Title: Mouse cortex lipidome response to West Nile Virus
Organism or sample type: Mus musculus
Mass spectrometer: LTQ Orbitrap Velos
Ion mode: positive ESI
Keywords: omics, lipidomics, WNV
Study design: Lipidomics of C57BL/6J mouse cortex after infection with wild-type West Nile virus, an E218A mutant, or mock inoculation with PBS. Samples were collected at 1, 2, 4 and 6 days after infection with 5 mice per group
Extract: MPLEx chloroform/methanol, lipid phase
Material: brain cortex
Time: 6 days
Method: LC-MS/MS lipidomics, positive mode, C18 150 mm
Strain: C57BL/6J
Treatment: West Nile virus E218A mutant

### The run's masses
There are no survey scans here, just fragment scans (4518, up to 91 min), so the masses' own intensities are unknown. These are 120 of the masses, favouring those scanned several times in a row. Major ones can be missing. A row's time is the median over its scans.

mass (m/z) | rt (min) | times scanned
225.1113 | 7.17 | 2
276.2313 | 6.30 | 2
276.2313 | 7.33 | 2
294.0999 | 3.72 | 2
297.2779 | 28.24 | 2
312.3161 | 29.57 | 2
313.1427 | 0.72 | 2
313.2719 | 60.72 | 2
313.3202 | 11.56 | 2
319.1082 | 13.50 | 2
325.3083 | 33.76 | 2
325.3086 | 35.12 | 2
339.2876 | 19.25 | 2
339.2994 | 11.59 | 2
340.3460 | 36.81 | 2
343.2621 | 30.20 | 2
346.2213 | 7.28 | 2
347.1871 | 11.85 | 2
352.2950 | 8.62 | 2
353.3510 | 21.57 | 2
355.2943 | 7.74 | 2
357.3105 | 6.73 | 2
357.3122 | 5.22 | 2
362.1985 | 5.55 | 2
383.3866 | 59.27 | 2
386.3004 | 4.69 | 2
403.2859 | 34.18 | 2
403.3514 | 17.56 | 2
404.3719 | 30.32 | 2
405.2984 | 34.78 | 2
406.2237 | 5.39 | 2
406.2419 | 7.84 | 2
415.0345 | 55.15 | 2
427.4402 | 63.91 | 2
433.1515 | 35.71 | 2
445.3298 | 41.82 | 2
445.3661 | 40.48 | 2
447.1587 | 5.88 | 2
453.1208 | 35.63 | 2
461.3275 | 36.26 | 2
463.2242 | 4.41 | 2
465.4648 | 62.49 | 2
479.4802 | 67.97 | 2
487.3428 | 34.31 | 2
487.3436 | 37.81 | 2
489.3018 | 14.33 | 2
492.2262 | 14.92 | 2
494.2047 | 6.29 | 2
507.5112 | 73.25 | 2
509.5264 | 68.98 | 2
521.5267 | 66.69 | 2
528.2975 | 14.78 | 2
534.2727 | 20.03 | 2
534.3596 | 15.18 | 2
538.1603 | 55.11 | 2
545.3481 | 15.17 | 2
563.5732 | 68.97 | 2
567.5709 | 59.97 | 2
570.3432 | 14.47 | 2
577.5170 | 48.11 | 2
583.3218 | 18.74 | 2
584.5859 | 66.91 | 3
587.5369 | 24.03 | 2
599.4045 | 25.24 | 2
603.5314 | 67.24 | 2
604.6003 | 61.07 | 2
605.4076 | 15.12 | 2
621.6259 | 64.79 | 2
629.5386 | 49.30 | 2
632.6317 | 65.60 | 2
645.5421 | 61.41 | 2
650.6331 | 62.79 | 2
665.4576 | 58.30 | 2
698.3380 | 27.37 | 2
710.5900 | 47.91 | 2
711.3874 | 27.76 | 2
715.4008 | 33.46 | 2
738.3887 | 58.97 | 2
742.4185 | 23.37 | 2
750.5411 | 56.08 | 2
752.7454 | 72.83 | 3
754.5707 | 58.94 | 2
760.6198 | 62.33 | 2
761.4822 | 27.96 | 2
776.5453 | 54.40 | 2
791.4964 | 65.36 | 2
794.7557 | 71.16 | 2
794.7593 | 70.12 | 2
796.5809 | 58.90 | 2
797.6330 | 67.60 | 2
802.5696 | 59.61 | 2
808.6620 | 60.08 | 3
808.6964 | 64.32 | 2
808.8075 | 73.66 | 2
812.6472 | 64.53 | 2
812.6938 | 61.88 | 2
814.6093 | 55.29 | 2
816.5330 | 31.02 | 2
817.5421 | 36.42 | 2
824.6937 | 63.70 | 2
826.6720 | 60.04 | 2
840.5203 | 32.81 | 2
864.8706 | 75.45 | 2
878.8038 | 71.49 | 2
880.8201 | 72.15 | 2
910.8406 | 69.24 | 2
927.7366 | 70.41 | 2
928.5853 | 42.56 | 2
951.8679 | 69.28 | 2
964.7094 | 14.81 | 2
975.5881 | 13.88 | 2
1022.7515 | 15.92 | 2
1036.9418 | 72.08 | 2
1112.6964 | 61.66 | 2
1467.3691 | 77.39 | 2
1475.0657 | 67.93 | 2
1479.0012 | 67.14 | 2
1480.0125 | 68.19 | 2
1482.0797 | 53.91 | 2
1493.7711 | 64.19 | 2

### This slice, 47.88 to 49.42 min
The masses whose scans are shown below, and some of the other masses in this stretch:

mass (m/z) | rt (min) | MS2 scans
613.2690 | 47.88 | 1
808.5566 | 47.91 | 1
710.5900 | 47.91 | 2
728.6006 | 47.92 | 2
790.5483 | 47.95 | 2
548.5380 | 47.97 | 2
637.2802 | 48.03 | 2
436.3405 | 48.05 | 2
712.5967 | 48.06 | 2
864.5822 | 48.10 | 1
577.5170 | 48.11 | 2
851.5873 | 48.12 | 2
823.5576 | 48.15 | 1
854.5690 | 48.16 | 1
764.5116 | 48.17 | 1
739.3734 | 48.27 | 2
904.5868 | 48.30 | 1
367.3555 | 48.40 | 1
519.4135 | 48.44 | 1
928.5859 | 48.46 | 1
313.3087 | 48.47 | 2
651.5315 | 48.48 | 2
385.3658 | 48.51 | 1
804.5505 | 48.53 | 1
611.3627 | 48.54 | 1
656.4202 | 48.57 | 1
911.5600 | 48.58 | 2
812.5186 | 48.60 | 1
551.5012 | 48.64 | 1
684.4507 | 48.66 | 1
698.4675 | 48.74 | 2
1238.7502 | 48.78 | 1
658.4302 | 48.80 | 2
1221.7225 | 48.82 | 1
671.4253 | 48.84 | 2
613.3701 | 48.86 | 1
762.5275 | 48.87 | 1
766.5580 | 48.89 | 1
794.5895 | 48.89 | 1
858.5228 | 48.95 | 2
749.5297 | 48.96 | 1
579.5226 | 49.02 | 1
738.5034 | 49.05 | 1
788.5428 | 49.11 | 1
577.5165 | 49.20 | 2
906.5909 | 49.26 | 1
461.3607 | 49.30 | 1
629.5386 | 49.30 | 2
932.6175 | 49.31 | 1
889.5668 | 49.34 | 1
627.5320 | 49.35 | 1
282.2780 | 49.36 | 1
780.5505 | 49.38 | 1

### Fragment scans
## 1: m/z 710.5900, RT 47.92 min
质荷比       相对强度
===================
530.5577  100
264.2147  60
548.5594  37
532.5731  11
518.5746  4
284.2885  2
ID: Ion formula C42H80NO7+; adduct and structure open. This scan alone may not settle the call. Much of the strong signal is not assigned to this ion.

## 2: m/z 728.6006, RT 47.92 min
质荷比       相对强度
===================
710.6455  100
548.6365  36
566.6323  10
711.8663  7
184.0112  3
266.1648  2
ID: Ion formula C42H82NO8+; adduct and structure open. This scan alone may not settle the call. Much of the strong signal is not assigned to this ion.

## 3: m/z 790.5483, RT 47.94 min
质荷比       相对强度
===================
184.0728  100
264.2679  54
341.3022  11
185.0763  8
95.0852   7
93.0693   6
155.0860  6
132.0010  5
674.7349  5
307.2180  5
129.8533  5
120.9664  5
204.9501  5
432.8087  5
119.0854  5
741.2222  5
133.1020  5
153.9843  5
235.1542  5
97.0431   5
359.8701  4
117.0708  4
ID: Fragments with one fitting formula: 155.0860 C12H11+, 95.0852 C7H11+, 93.0693 C7H9+.

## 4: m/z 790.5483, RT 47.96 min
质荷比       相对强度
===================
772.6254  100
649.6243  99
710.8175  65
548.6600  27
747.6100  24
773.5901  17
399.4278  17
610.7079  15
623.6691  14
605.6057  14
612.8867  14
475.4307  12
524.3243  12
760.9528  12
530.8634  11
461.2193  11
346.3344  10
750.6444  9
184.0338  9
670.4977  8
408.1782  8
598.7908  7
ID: Tentative composition C42H80NO10S+. This scan alone may not settle the call. Much of the strong signal is not assigned to this ion.

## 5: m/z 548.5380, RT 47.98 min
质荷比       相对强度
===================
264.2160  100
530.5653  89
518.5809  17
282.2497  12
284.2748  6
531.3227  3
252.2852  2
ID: Ion formula C36H70NO2+; adduct and structure open. This scan alone may not settle the call. Much of the strong signal is not assigned to this ion.

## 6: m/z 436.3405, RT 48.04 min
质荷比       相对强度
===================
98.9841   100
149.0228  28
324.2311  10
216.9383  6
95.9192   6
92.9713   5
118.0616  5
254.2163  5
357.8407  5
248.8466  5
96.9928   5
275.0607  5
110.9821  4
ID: Tentative composition C26H46NO4+. This scan alone may not settle the call. Much of the strong signal is not assigned to this ion.

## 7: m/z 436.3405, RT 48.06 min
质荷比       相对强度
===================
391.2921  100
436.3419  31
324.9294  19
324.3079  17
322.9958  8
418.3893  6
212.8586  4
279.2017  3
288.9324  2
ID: Tentative composition C26H46NO4+. This scan alone may not settle the call. Much of the strong signal is not assigned to this ion.

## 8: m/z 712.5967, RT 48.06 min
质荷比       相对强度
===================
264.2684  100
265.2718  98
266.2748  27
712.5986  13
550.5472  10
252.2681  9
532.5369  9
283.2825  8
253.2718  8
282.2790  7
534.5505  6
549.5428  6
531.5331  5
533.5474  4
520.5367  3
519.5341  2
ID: Tentative composition C42H80NO7+. What was isolated is the M+2 isotope of that ion.

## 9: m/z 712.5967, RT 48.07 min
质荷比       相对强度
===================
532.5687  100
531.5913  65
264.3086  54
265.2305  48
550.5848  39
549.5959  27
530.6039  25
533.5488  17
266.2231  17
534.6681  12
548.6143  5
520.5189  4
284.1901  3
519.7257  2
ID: Tentative composition C42H80NO7+. What was isolated is the M+2 isotope of that ion.

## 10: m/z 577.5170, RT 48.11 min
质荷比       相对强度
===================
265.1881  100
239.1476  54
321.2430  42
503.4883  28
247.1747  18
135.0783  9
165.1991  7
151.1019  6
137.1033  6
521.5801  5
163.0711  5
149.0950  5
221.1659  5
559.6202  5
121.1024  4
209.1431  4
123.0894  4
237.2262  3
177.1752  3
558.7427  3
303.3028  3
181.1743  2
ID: Ion formula C37H69O4+; adduct and structure open. This scan alone may not settle the call.

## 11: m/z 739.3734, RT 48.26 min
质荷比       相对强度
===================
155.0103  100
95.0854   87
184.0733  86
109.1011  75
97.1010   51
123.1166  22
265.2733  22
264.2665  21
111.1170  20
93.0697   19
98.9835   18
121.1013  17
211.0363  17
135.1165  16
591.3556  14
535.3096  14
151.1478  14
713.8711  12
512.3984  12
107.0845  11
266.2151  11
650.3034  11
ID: Fragments with one fitting formula: 151.1478 C11H19+, 135.1165 C10H15+, 123.1166 C9H15+, 121.1013 C9H13+, 111.1170 C8H15+, 109.1011 C8H13+, 97.1010 C7H13+, 95.0854 C7H11+, 93.0697 C7H9+.

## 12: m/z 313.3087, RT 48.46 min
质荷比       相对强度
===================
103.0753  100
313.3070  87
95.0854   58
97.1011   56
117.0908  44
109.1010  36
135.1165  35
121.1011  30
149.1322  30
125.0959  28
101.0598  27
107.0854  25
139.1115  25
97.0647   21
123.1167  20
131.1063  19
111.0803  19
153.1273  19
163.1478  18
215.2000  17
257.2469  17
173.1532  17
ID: Ion formula C20H41O2+; adduct and structure open. (p = 1.00).
Peak assignments:
- m/z 95.0854 C7H11+
- m/z 97.0647 C6H9O+
- m/z 97.1011 C7H13+
- m/z 101.0598 C5H9O2+
- m/z 103.0753 C5H11O2+
- m/z 107.0854 C8H11+
- m/z 109.1010 C8H13+
- m/z 111.0803 C7H11O+
- m/z 117.0908 C6H13O2+
- m/z 121.1011 C9H13+
- m/z 123.1167 C9H15+
- m/z 125.0959 C8H13O+
- m/z 131.1063 C7H15O2+
- m/z 135.1165 C10H15+
- m/z 139.1115 C9H15O+
- m/z 149.1322 C11H17+
- m/z 153.1273 C10H17O+
- m/z 163.1478 C12H19+
- m/z 173.1532 C10H21O2+
- m/z 215.2000 C13H27O2+ (loss of C7H14)
- m/z 257.2469 C16H33O2+ (loss of C4H8)
- m/z 313.3070 C20H41O2+ (precursor)

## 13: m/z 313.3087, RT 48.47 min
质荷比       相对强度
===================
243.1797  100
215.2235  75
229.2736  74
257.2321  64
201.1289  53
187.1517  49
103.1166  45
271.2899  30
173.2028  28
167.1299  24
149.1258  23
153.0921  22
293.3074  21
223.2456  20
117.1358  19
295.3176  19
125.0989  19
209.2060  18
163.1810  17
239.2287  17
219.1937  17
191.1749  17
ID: Tentative composition C20H41O2+. Much of the strong signal is not assigned to this ion.

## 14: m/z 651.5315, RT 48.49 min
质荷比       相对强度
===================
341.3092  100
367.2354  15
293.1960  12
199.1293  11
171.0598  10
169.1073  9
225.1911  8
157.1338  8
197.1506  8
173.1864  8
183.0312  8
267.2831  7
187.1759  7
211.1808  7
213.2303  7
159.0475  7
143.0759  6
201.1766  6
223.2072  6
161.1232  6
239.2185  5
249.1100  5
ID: Ion formula C43H71O4+; adduct and structure open. This scan alone may not settle the call. Much of the strong signal is not assigned to this ion.

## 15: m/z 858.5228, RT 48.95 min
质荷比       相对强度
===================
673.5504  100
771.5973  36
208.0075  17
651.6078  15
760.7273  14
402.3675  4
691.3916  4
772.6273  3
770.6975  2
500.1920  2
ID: Ion C46H78NNaO10P+, likely [M+Na]+ of C46H78NO10P; structure open. This scan alone may not settle the call. (p = 0.91).
Peak assignments:
- m/z 673.5504 C44H74NaO3+

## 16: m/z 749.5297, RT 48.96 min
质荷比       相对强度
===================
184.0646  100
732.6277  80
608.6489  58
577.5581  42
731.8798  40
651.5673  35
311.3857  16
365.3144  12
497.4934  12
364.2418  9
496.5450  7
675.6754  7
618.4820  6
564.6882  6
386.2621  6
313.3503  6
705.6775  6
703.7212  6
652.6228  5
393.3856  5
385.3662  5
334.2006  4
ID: Tentative composition C40H78O10P+. This scan alone may not settle the call.

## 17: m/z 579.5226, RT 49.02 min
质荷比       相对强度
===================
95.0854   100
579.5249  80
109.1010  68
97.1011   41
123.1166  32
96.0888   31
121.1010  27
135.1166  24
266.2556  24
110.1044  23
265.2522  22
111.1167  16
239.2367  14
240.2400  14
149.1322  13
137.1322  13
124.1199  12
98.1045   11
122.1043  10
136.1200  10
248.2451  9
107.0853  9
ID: Ranked ion formulas (unconfirmed): C39H67N2O+ 0.30. Fragments with one fitting formula: 149.1322 C11H17+, 137.1322 C10H17+, 135.1166 C10H15+, 123.1166 C9H15+, 121.1010 C9H13+, 111.1167 C8H15+, 109.1010 C8H13+, 107.0853 C8H11+, 97.1011 C7H13+, 95.0854 C7H11+.

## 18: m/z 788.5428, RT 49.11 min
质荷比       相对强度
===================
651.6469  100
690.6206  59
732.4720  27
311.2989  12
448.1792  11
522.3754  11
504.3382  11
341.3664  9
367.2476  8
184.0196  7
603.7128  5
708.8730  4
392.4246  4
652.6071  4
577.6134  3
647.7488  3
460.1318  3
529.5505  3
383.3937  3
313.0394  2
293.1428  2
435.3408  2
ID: Tentative composition C42H79NO10P+. This scan alone may not settle the call. Much of the strong signal is not assigned to this ion.

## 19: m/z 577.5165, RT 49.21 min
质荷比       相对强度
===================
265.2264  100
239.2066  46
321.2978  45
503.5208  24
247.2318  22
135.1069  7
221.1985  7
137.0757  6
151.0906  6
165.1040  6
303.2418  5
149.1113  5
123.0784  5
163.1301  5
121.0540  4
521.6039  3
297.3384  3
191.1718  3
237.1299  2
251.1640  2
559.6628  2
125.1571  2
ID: Ion formula C37H69O4+; adduct and structure open. This scan alone may not settle the call.

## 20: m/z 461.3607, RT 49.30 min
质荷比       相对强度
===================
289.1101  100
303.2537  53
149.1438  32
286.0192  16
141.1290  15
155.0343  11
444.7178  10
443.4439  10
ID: Tentative composition C29H49O4+.

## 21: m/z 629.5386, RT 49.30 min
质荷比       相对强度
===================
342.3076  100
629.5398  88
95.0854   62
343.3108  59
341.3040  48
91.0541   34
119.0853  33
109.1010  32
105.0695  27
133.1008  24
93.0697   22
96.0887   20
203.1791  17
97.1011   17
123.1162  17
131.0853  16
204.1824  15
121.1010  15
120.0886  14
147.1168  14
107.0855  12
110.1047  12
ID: Tentative composition C41H71O4+. What was isolated is the M+2 isotope of that ion. (p = 0.84)

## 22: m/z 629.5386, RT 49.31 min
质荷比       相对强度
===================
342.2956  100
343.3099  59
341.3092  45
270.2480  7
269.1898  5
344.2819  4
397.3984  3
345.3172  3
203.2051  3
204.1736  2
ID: Tentative composition C41H71O4+. What was isolated is the M+2 isotope of that ion.

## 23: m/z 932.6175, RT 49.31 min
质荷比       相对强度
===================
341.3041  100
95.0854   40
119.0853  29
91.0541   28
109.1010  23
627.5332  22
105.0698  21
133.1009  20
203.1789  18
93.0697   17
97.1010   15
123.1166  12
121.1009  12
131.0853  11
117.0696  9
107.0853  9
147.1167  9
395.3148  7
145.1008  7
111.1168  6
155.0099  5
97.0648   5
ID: Fragments with one fitting formula: 147.1167 C11H15+, 145.1008 C11H13+, 133.1009 C10H13+, 131.0853 C10H11+, 123.1166 C9H15+, 121.1009 C9H13+, 119.0853 C9H11+, 117.0696 C9H9+, 111.1168 C8H15+, 109.1010 C8H13+, 107.0853 C8H11+, 105.0698 C8H9+, 97.1010 C7H13+, 97.0648 C6H9O+, 95.0854 C7H11+, 93.0697 C7H9+, 91.0541 C7H7+.

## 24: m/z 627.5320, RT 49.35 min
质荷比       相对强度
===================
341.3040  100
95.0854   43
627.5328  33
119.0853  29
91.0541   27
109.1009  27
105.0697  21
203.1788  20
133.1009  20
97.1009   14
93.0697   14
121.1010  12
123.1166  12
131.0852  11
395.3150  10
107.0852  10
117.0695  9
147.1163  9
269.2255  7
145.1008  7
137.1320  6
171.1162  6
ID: Tentative composition C41H71O4+.
Peak assignments:
- m/z 91.0541 C7H7+
- m/z 93.0697 C7H9+
- m/z 95.0854 C7H11+
- m/z 97.1009 C7H13+
- m/z 105.0697 C8H9+
- m/z 107.0852 C8H11+
- m/z 109.1009 C8H13+
- m/z 117.0695 C9H9+
- m/z 119.0853 C9H11+
- m/z 121.1010 C9H13+
- m/z 123.1166 C9H15+
- m/z 131.0852 C10H11+
- m/z 133.1009 C10H13+
- m/z 137.1320 C10H17+
- m/z 145.1008 C11H13+
- m/z 147.1163 C11H15+
- m/z 171.1162 C13H15+
- m/z 203.1788 C15H23+
- m/z 269.2255 C20H29+
- m/z 341.3040 C21H41O3+
- m/z 395.3150 C24H43O4+
- m/z 627.5328 C41H71O4+ (precursor)

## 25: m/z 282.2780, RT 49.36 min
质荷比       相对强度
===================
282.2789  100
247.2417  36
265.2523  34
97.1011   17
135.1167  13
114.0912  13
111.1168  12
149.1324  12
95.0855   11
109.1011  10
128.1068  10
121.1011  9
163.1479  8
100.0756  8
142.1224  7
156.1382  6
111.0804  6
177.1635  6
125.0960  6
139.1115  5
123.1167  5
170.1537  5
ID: Tentatively the lipid FA 18:1 amide (C18H35NO, [M+H]+). (p = 0.53).
Peak assignments:
- m/z 95.0855 C7H11+
- m/z 97.1011 C7H13+
- m/z 100.0756 C5H10NO+
- m/z 109.1011 C8H13+
- m/z 111.0804 C7H11O+
- m/z 111.1168 C8H15+
- m/z 114.0912 C6H12NO+
- m/z 121.1011 C9H13+
- m/z 123.1167 C9H15+
- m/z 125.0960 C8H13O+
- m/z 128.1068 C7H14NO+
- m/z 135.1167 C10H15+
- m/z 139.1115 C9H15O+
- m/z 142.1224 C8H16NO+
- m/z 149.1324 C11H17+
- m/z 156.1382 C9H18NO+
- m/z 170.1537 C10H20NO+
- m/z 247.2417 C18H31+ (loss of H2O + NH3)
- m/z 265.2523 C18H33O+ (loss of NH3)
- m/z 282.2789 C18H36NO+ (precursor)

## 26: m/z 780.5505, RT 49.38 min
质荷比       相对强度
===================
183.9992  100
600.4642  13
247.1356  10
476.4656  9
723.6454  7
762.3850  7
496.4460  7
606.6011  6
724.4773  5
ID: Tentative composition C44H79NO8P+.

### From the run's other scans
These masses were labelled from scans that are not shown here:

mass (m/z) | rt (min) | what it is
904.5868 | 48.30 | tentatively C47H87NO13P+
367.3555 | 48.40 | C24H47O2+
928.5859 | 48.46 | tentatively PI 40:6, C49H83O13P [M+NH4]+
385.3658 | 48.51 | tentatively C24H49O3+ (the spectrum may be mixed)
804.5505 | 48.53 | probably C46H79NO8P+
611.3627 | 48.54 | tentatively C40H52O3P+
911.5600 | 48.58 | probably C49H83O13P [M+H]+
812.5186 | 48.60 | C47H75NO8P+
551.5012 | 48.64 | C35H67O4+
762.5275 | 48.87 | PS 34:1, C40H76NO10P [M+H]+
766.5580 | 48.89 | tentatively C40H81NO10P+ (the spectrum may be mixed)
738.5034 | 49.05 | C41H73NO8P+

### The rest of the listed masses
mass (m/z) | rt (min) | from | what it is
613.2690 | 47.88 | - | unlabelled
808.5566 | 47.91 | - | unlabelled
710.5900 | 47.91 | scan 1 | probably C42H80NO7+ (the spectrum may be mixed)
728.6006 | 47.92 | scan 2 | probably C42H82NO8+ (the spectrum may be mixed)
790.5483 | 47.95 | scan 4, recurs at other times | tentatively C42H80NO10S+ (the spectrum may be mixed) (perhaps background, or a peak's tail)
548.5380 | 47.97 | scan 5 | probably C36H70NO2+ (the spectrum may be mixed)
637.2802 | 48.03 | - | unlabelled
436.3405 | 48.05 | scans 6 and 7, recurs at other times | tentatively C26H46NO4+ (the spectrum may be mixed) (perhaps background, or a peak's tail)
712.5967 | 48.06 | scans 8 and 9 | perhaps an isotope peak of C42H80NO7+
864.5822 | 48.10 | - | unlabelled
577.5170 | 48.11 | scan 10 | probably C37H69O4+
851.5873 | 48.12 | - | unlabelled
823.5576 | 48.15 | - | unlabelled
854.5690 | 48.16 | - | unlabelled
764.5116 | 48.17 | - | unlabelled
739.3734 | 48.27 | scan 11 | unlabelled
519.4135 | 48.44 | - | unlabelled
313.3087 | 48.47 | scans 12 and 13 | C20H41O2+
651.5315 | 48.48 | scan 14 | probably C43H71O4+ (the spectrum may be mixed)
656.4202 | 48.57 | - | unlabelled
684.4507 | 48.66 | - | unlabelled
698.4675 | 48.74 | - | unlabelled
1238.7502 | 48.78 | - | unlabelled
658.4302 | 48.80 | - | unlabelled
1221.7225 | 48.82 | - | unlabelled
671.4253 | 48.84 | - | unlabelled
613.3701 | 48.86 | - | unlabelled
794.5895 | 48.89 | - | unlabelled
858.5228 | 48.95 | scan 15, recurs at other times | probably C46H78NO10P [M+Na]+ (perhaps background, or a peak's tail)
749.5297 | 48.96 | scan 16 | tentatively C40H78O10P+
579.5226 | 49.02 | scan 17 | unlabelled
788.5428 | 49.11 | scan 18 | tentatively C42H79NO10P+ (the spectrum may be mixed)
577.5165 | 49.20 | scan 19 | probably C37H69O4+
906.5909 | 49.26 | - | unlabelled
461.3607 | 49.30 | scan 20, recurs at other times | tentatively C29H49O4+ (perhaps background, or a peak's tail)
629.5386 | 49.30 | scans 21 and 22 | perhaps an isotope peak of C41H71O4+
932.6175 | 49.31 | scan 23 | unlabelled
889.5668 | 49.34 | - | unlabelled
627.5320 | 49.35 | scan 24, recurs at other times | tentatively C41H71O4+ (perhaps background, or a peak's tail)
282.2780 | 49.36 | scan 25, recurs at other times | tentatively FA 18:1 amide, C18H35NO [M+H]+, usually a lab contaminant (perhaps background, or a peak's tail)
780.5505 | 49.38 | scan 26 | tentatively C44H79NO8P+